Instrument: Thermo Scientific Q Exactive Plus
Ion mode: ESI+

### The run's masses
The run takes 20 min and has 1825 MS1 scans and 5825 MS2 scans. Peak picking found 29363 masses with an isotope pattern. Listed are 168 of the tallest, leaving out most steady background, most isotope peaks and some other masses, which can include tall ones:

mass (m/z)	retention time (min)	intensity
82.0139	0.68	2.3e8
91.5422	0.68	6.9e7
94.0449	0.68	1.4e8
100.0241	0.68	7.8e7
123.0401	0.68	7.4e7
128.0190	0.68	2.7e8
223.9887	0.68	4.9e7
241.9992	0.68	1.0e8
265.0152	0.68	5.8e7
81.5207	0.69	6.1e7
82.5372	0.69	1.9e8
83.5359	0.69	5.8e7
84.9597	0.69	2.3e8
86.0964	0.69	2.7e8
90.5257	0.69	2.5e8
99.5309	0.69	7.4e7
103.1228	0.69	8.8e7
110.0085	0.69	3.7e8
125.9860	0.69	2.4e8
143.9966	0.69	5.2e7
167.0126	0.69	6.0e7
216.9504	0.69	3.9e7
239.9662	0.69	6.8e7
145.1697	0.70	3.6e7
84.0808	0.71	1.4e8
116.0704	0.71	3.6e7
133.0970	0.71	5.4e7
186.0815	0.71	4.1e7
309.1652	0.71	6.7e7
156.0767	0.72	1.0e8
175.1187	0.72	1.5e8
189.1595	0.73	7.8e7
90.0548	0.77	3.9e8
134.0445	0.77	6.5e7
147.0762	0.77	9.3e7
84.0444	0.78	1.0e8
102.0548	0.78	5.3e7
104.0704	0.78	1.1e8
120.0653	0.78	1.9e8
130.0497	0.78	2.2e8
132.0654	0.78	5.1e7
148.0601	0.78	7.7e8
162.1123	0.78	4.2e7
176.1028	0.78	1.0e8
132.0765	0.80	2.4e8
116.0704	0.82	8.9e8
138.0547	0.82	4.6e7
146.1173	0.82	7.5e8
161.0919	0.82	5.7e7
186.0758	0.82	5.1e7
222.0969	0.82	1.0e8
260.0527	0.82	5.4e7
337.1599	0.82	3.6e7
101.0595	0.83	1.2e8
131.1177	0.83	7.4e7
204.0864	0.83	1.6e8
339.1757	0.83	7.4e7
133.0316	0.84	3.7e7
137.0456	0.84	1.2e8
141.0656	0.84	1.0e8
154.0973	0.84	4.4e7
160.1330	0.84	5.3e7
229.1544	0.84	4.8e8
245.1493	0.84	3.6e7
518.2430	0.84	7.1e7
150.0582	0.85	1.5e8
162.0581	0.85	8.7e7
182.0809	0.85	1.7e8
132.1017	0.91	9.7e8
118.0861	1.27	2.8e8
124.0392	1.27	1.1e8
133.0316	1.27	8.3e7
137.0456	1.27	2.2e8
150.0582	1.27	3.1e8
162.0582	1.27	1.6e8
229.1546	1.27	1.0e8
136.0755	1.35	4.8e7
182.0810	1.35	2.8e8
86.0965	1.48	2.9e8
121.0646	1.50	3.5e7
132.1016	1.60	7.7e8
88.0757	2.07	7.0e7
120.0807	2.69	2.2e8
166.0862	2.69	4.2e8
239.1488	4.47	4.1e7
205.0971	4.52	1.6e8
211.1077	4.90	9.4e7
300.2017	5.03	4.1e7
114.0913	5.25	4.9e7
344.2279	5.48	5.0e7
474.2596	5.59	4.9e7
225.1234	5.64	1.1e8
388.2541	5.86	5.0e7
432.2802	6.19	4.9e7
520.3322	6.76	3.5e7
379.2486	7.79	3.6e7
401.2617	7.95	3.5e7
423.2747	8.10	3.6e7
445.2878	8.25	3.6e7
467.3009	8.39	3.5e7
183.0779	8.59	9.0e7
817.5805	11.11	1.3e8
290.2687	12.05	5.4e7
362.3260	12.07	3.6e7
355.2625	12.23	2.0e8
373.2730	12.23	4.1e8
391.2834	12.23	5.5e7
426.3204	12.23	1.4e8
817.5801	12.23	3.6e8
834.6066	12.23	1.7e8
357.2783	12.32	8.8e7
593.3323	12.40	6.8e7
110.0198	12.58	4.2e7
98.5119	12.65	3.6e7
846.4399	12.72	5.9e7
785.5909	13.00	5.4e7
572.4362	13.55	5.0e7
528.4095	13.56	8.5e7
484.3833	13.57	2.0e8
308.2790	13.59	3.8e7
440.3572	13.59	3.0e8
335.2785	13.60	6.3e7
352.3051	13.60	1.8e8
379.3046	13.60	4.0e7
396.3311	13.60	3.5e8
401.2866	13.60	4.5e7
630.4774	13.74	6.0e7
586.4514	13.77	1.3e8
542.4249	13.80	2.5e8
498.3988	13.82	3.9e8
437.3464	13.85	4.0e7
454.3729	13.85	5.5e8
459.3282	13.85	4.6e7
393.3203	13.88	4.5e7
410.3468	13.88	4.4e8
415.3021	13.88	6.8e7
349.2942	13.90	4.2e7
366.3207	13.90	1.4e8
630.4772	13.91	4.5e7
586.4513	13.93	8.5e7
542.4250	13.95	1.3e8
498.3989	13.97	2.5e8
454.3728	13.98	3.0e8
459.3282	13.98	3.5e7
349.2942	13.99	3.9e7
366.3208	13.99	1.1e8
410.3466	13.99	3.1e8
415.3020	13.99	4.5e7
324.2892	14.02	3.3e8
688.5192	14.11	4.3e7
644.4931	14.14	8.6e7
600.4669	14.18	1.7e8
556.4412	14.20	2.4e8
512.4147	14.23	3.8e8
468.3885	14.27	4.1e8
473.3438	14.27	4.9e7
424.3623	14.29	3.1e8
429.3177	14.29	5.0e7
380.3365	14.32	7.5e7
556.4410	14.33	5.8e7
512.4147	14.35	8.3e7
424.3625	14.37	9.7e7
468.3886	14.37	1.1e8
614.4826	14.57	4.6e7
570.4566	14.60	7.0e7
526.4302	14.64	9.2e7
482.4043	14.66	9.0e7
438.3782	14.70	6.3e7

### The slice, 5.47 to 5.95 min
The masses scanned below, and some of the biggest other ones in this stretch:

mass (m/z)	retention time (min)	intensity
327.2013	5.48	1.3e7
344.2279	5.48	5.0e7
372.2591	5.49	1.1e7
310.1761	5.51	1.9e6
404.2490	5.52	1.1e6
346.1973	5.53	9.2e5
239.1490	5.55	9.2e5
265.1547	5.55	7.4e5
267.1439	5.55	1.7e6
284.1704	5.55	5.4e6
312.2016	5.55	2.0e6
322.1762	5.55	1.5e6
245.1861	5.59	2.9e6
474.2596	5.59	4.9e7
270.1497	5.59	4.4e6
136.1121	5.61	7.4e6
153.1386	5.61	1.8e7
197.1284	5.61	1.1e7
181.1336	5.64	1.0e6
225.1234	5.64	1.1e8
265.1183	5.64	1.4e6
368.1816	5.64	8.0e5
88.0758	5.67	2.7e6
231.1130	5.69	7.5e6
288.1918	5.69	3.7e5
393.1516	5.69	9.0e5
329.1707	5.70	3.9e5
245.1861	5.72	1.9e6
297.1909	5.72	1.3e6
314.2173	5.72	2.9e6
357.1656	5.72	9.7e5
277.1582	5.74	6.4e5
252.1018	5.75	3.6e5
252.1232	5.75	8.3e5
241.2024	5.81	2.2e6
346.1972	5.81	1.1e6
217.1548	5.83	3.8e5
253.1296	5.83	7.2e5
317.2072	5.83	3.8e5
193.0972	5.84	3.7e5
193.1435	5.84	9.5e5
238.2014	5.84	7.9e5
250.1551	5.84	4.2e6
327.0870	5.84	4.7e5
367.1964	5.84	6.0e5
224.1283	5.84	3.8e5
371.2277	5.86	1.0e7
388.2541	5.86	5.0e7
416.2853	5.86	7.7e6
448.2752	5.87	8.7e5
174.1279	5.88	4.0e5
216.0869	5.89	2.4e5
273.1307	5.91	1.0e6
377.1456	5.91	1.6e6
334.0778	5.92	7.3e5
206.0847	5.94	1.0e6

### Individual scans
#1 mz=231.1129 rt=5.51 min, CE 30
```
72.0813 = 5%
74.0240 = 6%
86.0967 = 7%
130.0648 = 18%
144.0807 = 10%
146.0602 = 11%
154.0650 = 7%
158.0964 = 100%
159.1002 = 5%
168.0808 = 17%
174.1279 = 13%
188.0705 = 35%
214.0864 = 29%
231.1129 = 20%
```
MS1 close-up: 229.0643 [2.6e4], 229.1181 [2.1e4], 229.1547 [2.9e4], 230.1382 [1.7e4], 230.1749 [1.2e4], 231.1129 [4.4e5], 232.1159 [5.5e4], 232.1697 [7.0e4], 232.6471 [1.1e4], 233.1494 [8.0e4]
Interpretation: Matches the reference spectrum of Tetrahydroharman-3-carboxylic acid. Formula C13H14N2O2, ion [M+H]+, structure [nH]1c2c(c3ccccc13)CC(C(=O)O)NC2C. Class: Alkaloids and derivatives > Harmala alkaloids.
Peaks: 74.0240 C2H4NO2+; 130.0648 C9H8N+ indolylmethyl (quinolinium); 144.0807 C10H10N+; 146.0602 C9H8NO+; 154.0650 C11H8N+; 158.0964 C11H12N+; 168.0808 C12H10N+; 188.0705 C11H10NO2+; 214.0864 C13H12NO2+; 231.1129 C13H15N2O2+ (precursor)

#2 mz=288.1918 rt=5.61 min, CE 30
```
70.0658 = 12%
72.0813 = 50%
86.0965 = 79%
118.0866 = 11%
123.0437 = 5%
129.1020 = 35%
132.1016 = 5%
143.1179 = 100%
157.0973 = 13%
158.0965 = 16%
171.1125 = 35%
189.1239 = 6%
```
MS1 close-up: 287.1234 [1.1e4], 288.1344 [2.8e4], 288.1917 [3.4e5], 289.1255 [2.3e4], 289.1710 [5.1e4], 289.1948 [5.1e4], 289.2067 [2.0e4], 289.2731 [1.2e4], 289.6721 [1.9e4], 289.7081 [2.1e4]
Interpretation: C13H26N3O4+; most likely C13H25N3O4 as [M+H]+. No structure assigned.
Candidates for C13H25N3O4 [M+H]+, with the chance of each: 0.23 Gly-Ile-Val, CCC(C)C(NC(=O)CN)C(=O)NC(C(=O)O)C(C)C; 0.07 Gly-Leu-Val, CC(C)CC(NC(=O)CN)C(=O)NC(C(=O)O)C(C)C; 0.70 none of these
Peaks: 70.0658 C4H8N+; 72.0813 C4H10N+; 86.0965 C5H12N+; 118.0866 C5H12NO2+; 123.0437 C7H7O2+; 129.1020 C6H13N2O+; 132.1016 C6H14NO2+; 143.1179 C7H15N2O+; 157.0973 C7H13N2O2+; 158.0965 C11H12N+; 171.1125 C8H15N2O2+; 189.1239 C8H17N2O3+

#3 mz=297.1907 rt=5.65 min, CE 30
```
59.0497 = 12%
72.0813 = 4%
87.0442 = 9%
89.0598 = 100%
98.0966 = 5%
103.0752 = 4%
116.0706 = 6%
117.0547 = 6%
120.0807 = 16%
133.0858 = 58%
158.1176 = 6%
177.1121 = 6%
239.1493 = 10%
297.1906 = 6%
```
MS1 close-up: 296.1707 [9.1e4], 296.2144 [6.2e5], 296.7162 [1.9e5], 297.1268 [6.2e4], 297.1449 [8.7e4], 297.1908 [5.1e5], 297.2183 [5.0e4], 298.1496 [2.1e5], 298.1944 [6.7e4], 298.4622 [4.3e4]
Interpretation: Precursor ion composition C13H29O7+; no structure assigned.
Peaks: 59.0497 C3H7O+; 87.0442 C4H7O2+; 89.0598 C4H9O2+; 103.0752 C5H11O2+; 117.0547 C5H9O3+; 177.1121 C8H17O4+; 239.1493 C10H23O6+; 297.1906 C13H29O7+ (precursor)

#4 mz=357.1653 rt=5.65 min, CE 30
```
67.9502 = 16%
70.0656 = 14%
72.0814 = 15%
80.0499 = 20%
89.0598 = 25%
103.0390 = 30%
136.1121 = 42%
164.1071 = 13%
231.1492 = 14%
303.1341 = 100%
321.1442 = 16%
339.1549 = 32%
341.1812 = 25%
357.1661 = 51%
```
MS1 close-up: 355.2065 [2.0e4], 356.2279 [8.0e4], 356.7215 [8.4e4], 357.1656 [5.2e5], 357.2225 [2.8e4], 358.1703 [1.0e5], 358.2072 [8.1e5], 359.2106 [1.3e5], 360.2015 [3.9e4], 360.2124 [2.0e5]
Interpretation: Best ion formula, uncertain: C16H25N2O7+.
Peaks: 70.0656 C4H8N+; 72.0814 C4H10N+; 80.0499 C5H6N+; 89.0598 C4H9O2+; 103.0390 C4H7O3+; 136.1121 C9H14N+; 164.1071 C10H14NO+; 231.1492 C14H19N2O+; 303.1341 C16H19N2O4+; 321.1442 C16H21N2O5+; 339.1549 C16H23N2O6+; 357.1661 C16H25N2O7+ (precursor)

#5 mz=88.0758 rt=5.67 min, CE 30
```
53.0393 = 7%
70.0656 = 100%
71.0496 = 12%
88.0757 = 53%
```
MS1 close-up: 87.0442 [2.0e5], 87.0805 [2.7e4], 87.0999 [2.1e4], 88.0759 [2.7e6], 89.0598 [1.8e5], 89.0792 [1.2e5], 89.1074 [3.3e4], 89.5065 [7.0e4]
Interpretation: Composition C4H10NO+; not identified further.
Peaks: 53.0393 C4H5+; 70.0656 C4H8N+; 71.0496 C4H7O+; 88.0757 C4H10NO+ (precursor)

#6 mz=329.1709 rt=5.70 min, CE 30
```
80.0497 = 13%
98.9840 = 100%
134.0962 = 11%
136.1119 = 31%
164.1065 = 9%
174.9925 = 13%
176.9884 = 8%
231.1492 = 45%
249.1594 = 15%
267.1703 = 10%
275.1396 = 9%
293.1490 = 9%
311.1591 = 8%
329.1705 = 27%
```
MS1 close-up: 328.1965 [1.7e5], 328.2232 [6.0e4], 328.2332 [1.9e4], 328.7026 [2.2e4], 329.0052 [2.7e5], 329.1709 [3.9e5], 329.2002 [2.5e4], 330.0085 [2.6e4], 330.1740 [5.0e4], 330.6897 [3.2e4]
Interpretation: Best ion formula, uncertain: C15H25N2O6+. Another ion of the same compound would help confirm this.
Peaks: 80.0497 C5H6N+; 134.0962 C9H12N+; 136.1119 C9H14N+; 164.1065 C10H14NO+; 231.1492 C14H19N2O+; 249.1594 C14H21N2O2+; 267.1703 C14H23N2O3+; 275.1396 C15H19N2O3+; 293.1490 C15H21N2O4+; 311.1591 C15H23N2O5+; 329.1705 C15H25N2O6+ (precursor)

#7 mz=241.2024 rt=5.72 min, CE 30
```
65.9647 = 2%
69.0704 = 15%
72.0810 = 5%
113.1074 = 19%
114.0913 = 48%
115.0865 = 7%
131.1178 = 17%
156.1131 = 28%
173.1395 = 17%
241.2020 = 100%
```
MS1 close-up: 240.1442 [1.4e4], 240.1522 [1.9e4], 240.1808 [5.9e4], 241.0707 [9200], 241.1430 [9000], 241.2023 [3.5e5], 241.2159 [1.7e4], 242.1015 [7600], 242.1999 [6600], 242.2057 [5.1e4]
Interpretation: C12H25N4O+; most likely C12H24N4O as [M+H]+. No structure assigned. Class: Carboxylic acids and derivatives.
Candidates for C12H24N4O [M+H]+, with the chance of each: 0.29 CC(=O)NCCCCNC(N)=NCC=C(C)C; 0.24 CC(=O)NCCCCN(CC=C(C)C)C(=N)N; 0.47 none of these
Peaks: 69.0704 C5H9+; 72.0810 C4H10N+; 113.1074 C6H13N2+; 114.0913 C6H12NO+; 115.0865 C5H11N2O+; 131.1178 C6H15N2O+; 156.1131 C7H14N3O+; 173.1395 C7H17N4O+; 241.2020 C12H25N4O+ (precursor)

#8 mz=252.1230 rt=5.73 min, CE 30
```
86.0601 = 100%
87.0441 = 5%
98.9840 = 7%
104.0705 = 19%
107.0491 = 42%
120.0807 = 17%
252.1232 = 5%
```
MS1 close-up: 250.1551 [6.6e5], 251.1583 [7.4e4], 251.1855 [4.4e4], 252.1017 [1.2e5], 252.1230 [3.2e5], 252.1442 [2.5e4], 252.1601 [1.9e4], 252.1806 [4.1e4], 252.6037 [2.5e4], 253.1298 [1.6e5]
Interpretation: C13H18NO4+; most likely C13H17NO4 as [M+H]+. No structure assigned.
Candidates for C13H17NO4 [M+H]+, with the chance of each: 0.21 O=C(O)CCCNC(=O)CCc1ccc(O)cc1 (in silico); 0.79 none of these
Peaks: 86.0601 C4H8NO+; 87.0441 C4H7O2+; 104.0705 C4H10NO2+; 107.0491 C7H7O+; 120.0807 C8H10N+; 252.1232 C13H18NO4+ (precursor)

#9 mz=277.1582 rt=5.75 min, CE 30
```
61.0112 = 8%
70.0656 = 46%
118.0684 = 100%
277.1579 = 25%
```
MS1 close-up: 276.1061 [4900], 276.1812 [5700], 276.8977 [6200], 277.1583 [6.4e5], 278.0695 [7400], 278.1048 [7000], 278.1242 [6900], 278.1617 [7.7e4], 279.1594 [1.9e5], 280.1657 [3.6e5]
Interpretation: C12H25N2O3S+; most likely C12H24N2O3S as [M+H]+. No structure assigned. Class: Carboxylic acids and derivatives.
Peaks: 61.0112 C2H5S+; 70.0656 C4H8N+; 118.0684 C5H12NS+; 277.1579 C12H25N2O3S+ (precursor)

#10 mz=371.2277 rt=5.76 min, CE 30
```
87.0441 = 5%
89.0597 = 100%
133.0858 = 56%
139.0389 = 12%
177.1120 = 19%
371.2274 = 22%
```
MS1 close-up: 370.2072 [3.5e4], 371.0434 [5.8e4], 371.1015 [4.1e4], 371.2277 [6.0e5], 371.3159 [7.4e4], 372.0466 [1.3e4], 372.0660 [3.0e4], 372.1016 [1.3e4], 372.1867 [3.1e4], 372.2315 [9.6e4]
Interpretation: Best structure, with high confidence: Octaethylene glycol, OCCOCCOCCOCCOCCOCCOCCOCCO (C16H34O9, [M+H]+). Class: Organooxygen compounds.
Candidates for C16H34O9 [M+H]+, with the chance of each: 0.90 Octaethylene glycol, OCCOCCOCCOCCOCCOCCOCCOCCO; 0.10 none of these
Peaks: 87.0441 C4H7O2+; 89.0597 C4H9O2+ (piece *CCOCCO); 139.0389 C7H7O3+; 177.1120 C8H17O4+ (piece *CCOCCOCCOCCO); 371.2274 C16H35O9+ (precursor)

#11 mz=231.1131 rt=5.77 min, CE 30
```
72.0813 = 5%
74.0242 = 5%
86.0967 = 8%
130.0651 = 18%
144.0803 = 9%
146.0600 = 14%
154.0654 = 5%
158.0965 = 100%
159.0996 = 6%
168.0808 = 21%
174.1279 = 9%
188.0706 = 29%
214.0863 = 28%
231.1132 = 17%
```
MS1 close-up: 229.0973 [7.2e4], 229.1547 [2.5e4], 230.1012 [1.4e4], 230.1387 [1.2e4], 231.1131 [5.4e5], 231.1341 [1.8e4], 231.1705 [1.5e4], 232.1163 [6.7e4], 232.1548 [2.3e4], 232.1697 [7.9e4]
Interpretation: Level 2: Tetrahydroharman-3-carboxylic acid | C13H14N2O2 | [M+H]+ | CC1NC(C(=O)O)Cc2c1[nH]c1ccccc21 Regioisomers cannot be ruled out by MS2.
Peaks: 74.0242 C2H4NO2+; 130.0651 C9H8N+ indolylmethyl (quinolinium); 144.0803 C10H10N+; 146.0600 C9H8NO+; 154.0654 C11H8N+; 158.0965 C11H12N+; 168.0808 C12H10N+; 188.0706 C11H10NO2+; 214.0863 C13H12NO2+; 231.1132 C13H15N2O2+ (precursor)

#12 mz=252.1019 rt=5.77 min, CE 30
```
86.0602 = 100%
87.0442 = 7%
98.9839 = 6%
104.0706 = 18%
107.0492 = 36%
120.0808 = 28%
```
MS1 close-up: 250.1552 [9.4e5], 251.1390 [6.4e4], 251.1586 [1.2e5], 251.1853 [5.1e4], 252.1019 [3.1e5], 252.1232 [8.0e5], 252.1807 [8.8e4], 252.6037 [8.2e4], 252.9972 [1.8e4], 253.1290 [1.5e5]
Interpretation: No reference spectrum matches. Ranked ion formulas (unconfirmed): C16H14NO2+, score 0.82. The first would be C16H13NO2 as [M+H]+. If C16H14NO2+: peaks explained: 120.0808 C8H10N+, 107.0492 C7H7O+, 87.0442 C4H7O2+, 86.0602 C4H8NO+. The spectrum may be mixed.

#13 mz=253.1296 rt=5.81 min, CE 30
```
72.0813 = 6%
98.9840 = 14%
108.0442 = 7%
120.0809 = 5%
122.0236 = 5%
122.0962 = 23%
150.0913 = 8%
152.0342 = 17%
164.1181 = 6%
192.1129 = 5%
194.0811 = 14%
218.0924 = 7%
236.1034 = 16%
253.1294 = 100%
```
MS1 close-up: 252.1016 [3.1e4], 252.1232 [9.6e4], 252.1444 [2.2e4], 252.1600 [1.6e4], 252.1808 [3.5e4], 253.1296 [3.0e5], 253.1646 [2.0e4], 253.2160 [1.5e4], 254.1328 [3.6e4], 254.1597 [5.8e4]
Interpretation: C11H17N4O3+; most likely C11H16N4O3 as [M+H]+. No structure assigned.
Peaks: 72.0813 C4H10N+; 108.0442 C6H6NO+; 120.0809 C8H10N+; 122.0236 C6H4NO2+; 122.0962 C8H12N+; 150.0913 C9H12NO+; 152.0342 C7H6NO3+; 164.1181 C9H14N3+; 192.1129 C10H14N3O+; 194.0811 C10H12NO3+; 218.0924 C11H12N3O2+; 236.1034 C11H14N3O3+; 253.1294 C11H17N4O3+ (precursor)

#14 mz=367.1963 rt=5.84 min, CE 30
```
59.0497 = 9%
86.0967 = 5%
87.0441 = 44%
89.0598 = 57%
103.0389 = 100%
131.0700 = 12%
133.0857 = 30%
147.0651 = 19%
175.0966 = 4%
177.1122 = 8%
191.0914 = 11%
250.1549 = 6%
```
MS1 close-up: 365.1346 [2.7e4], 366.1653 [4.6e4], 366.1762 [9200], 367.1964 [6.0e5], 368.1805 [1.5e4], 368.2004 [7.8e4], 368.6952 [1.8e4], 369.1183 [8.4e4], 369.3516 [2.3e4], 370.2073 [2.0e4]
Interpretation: C16H31O9+; most likely C16H30O9 as [M+H]+. No structure assigned.
Candidates for C16H30O9 [M+H]+, with the chance of each: 0.17 O=C1COCCOCCOCCOCCOCCOCCOCCO1 (in silico); 0.83 none of these
Peaks: 59.0497 C3H7O+; 87.0441 C4H7O2+; 89.0598 C4H9O2+; 103.0389 C4H7O3+; 131.0700 C6H11O3+; 147.0651 C6H11O4+; 175.0966 C8H15O4+; 177.1122 C8H17O4+; 191.0914 C8H15O5+

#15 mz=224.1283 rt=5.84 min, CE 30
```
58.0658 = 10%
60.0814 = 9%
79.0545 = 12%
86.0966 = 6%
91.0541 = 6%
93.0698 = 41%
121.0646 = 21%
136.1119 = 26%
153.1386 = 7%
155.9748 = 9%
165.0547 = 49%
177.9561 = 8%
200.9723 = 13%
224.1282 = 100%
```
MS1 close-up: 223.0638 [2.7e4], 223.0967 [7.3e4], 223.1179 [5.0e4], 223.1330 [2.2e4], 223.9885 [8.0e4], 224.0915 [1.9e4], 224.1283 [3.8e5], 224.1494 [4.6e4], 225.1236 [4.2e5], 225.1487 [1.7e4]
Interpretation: Composition C12H18NO3+; not identified further.
Peaks: 58.0658 C3H8N+; 60.0814 C3H10N+; 79.0545 C6H7+; 86.0966 C5H12N+; 91.0541 C7H7+; 93.0698 C7H9+; 121.0646 C8H9O+; 136.1119 C9H14N+; 165.0547 C9H9O3+; 224.1282 C12H18NO3+ (precursor)

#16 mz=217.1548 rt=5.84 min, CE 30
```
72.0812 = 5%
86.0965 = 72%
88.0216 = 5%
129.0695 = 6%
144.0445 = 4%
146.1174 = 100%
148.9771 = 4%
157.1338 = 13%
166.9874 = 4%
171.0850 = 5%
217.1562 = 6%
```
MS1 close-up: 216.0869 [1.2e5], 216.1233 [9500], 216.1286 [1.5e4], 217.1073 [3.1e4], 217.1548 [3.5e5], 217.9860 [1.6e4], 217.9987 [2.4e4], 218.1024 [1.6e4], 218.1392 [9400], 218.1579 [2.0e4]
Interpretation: C10H21N2O3+; most likely C10H20N2O3 as [M+H]+. No structure assigned. Class: Carboxylic acids and derivatives.
Peaks: 72.0812 C4H10N+; 86.0965 C5H12N+; 146.1174 C7H16NO2+; 157.1338 C8H17N2O+; 217.1562 C10H21N2O3+ (precursor)

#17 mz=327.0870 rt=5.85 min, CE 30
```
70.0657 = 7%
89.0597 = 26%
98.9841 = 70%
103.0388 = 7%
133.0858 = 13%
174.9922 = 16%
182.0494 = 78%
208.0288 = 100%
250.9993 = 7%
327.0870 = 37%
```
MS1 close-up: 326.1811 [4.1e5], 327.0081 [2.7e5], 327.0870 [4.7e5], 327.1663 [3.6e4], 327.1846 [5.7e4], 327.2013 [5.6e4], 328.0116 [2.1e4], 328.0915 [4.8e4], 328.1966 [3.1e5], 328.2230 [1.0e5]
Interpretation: Tentatively CSc1nc(NC(=O)NC(C(=O)O)C(C)O)c2[nH]cnc2n1 (C11H14N6O4S, [M+H]+).
Candidates for C11H14N6O4S [M+H]+, with the chance of each: 0.51 CSc1nc(NC(=O)NC(C(=O)O)C(C)O)c2[nH]cnc2n1; 0.49 none of these
Peaks: 70.0657 C4H8N+; 89.0597 C4H9O2+; 103.0388 C4H7O3+; 182.0494 C6H8N5S+; 208.0288 C7H6N5OS+; 327.0870 C11H15N6O4S+ (precursor)

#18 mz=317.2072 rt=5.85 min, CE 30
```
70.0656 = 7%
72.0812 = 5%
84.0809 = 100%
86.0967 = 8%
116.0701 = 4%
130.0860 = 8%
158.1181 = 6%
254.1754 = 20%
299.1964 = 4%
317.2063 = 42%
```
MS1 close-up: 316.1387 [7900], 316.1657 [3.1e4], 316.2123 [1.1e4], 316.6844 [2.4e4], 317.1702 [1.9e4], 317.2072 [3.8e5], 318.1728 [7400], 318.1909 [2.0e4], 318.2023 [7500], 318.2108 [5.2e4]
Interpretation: C15H29N2O5+; most likely C15H28N2O5 as [M+H]+. No structure assigned. Class: Carboxylic acids and derivatives.
Peaks: 70.0656 C4H8N+; 72.0812 C4H10N+; 84.0809 C5H10N+; 86.0967 C5H12N+; 116.0701 C5H10NO2+; 130.0860 C6H12NO2+; 158.1181 C8H16NO2+; 254.1754 C14H24NO3+; 299.1964 C15H27N2O4+; 317.2063 C15H29N2O5+ (precursor)

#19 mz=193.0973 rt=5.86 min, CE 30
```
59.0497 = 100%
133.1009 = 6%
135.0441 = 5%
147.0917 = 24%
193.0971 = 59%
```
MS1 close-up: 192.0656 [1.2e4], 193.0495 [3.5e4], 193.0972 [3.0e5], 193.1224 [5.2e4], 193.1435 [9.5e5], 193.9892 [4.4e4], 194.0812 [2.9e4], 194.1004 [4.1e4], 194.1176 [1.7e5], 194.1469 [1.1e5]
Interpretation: Composition C10H13N2O2+; not identified further.
Candidates for C10H12N2O2 [M+H]+, with the chance of each: 0.07 1-pyridin-3-ylpyrrolidine-2-carboxylic acid, O=C(O)C1CCCN1c1cccnc1; 0.03 2-(5,6,7,8-tetrahydro-1,8-naphthyridin-2-yl)acetic acid, O=C(O)Cc1ccc2c(n1)NCCC2; 0.90 none of these
Peaks: 59.0497 C3H7O+; 135.0441 C8H7O2+; 147.0917 C9H11N2+; 193.0971 C10H13N2O2+ (precursor)

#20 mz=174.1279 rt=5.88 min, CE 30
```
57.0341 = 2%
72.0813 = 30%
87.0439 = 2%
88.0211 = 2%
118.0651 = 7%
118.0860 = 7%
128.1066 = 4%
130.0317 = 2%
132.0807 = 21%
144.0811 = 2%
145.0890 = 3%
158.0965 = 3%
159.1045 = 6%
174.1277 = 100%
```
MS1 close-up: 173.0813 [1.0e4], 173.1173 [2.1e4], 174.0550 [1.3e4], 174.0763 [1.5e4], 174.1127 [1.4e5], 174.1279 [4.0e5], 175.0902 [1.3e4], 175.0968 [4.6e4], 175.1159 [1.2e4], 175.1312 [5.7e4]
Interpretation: C12H16N+; most likely C12H15N as [M+H]+. No structure assigned.
Candidates for C12H15N [M+H]+, with the chance of each: 0.30 2,2,4-Trimethyl-1,2-dihydroquinoline, CC1=CC(C)(C)Nc2ccccc21; 0.70 none of these
Peaks: 72.0813 C4H10N+; 118.0651 C8H8N+; 132.0807 C9H10N+; 144.0811 C10H10N+; 145.0890 C10H11N+•; 158.0965 C11H12N+; 159.1045 C11H13N+•; 174.1277 C12H16N+ (precursor)

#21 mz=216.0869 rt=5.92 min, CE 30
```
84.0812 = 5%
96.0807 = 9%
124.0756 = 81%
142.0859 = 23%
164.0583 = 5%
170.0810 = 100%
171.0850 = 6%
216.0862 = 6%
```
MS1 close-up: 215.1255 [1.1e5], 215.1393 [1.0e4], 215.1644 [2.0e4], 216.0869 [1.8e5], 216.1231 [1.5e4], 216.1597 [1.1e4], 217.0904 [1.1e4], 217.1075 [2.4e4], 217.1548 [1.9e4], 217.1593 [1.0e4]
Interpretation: C9H14NO5+; most likely C9H13NO5 as [M+H]+. No structure assigned.
Candidates for C9H13NO5 [M+H]+, with the chance of each: 0.20 CCC(C(=O)O)N1C(=O)CCC1C(=O)O (in silico); 0.80 none of these
Peaks: 84.0812 C5H10N+; 96.0807 C6H10N+; 124.0756 C7H10NO+; 142.0859 C7H12NO2+; 170.0810 C8H12NO3+; 216.0862 C9H14NO5+ (precursor)

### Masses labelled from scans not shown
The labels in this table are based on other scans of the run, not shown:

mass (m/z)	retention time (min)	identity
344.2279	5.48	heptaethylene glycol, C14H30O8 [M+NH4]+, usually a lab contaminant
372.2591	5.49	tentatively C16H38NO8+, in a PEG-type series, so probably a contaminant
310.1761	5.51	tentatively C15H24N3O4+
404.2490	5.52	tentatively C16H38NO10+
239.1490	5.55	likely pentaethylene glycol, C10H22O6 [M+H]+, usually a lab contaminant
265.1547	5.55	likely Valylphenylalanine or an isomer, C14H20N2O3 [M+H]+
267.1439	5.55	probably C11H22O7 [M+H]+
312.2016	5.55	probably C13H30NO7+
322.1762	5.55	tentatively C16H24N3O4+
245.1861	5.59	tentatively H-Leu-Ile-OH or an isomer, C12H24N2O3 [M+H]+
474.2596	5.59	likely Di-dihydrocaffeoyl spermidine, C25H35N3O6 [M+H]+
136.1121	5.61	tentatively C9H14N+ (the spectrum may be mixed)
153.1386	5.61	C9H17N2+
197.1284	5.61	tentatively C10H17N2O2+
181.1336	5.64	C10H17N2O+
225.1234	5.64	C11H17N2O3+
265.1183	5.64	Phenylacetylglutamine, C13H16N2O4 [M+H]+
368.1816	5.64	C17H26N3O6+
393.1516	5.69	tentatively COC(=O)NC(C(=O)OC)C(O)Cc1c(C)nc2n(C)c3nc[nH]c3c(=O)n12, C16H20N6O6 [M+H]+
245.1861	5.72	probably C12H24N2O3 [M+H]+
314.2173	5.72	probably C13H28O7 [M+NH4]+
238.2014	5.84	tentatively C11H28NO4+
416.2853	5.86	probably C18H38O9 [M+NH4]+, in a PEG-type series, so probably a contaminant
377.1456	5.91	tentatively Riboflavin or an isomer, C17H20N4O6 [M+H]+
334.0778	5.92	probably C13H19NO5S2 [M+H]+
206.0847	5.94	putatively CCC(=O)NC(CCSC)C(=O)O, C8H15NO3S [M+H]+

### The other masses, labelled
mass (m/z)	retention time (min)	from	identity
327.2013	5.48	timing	probably [M+H]+ of the molecule that gives 344.2279 (heptaethylene glycol), usually a lab contaminant
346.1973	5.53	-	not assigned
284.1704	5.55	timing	probably [M+NH4]+ of the molecule that gives 267.1439 (C11H22O7)
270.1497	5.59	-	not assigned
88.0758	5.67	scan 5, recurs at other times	C4H10NO+ (perhaps background, or a peak's tail)
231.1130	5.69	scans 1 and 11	putatively Tetrahydroharman-3-carboxylic acid, C13H14N2O2 [M+H]+
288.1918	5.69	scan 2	probably C13H25N3O4 [M+H]+
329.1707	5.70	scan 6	tentatively C15H25N2O6+
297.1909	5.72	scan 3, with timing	probably [M+H]+ of the molecule that gives 314.2173 (C13H28O7)
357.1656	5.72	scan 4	tentatively C16H25N2O7+
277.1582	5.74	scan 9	probably C12H24N2O3S [M+H]+
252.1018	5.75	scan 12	not assigned
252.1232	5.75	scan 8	probably C13H17NO4 [M+H]+
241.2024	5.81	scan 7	probably C12H24N4O [M+H]+
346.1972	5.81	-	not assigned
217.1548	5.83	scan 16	probably C10H20N2O3 [M+H]+
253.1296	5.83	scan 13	probably C11H16N4O3 [M+H]+
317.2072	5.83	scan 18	probably C15H28N2O5 [M+H]+
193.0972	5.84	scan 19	C10H13N2O2+
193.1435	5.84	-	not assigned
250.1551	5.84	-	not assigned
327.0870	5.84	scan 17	tentatively CSc1nc(NC(=O)NC(C(=O)O)C(C)O)c2[nH]cnc2n1, C11H14N6O4S [M+H]+
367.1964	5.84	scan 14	probably C16H30O9 [M+H]+
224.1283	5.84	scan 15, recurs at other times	C12H18NO3+ (perhaps background, or a peak's tail)
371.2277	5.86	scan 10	Octaethylene glycol, C16H34O9 [M+H]+, usually a lab contaminant
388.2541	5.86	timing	probably [M+NH4]+ of the molecule that gives 371.2277 (Octaethylene glycol), usually a lab contaminant
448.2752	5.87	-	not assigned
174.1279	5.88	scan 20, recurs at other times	probably C12H15N [M+H]+ (perhaps background, or a peak's tail)
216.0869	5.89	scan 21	probably C9H13NO5 [M+H]+
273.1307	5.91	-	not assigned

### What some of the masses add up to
- At 5.48 min, 2 masses probably come from one molecule, heptaethylene glycol (C14H30O8), usually a lab contaminant: 344.2279 [M+NH4]+ and 327.2013 [M+H]+.
- At 5.55 min, 2 masses probably come from one molecule, C11H22O7: 267.1439 [M+H]+ and 284.1704 [M+NH4]+.
- At 5.72 min, 2 masses probably come from one molecule, C13H28O7: 314.2173 [M+NH4]+ and 297.1909 [M+H]+.
- At 5.86 min, 2 masses probably come from one molecule, Octaethylene glycol (C16H34O9), usually a lab contaminant: 371.2277 [M+H]+ and 388.2541 [M+NH4]+.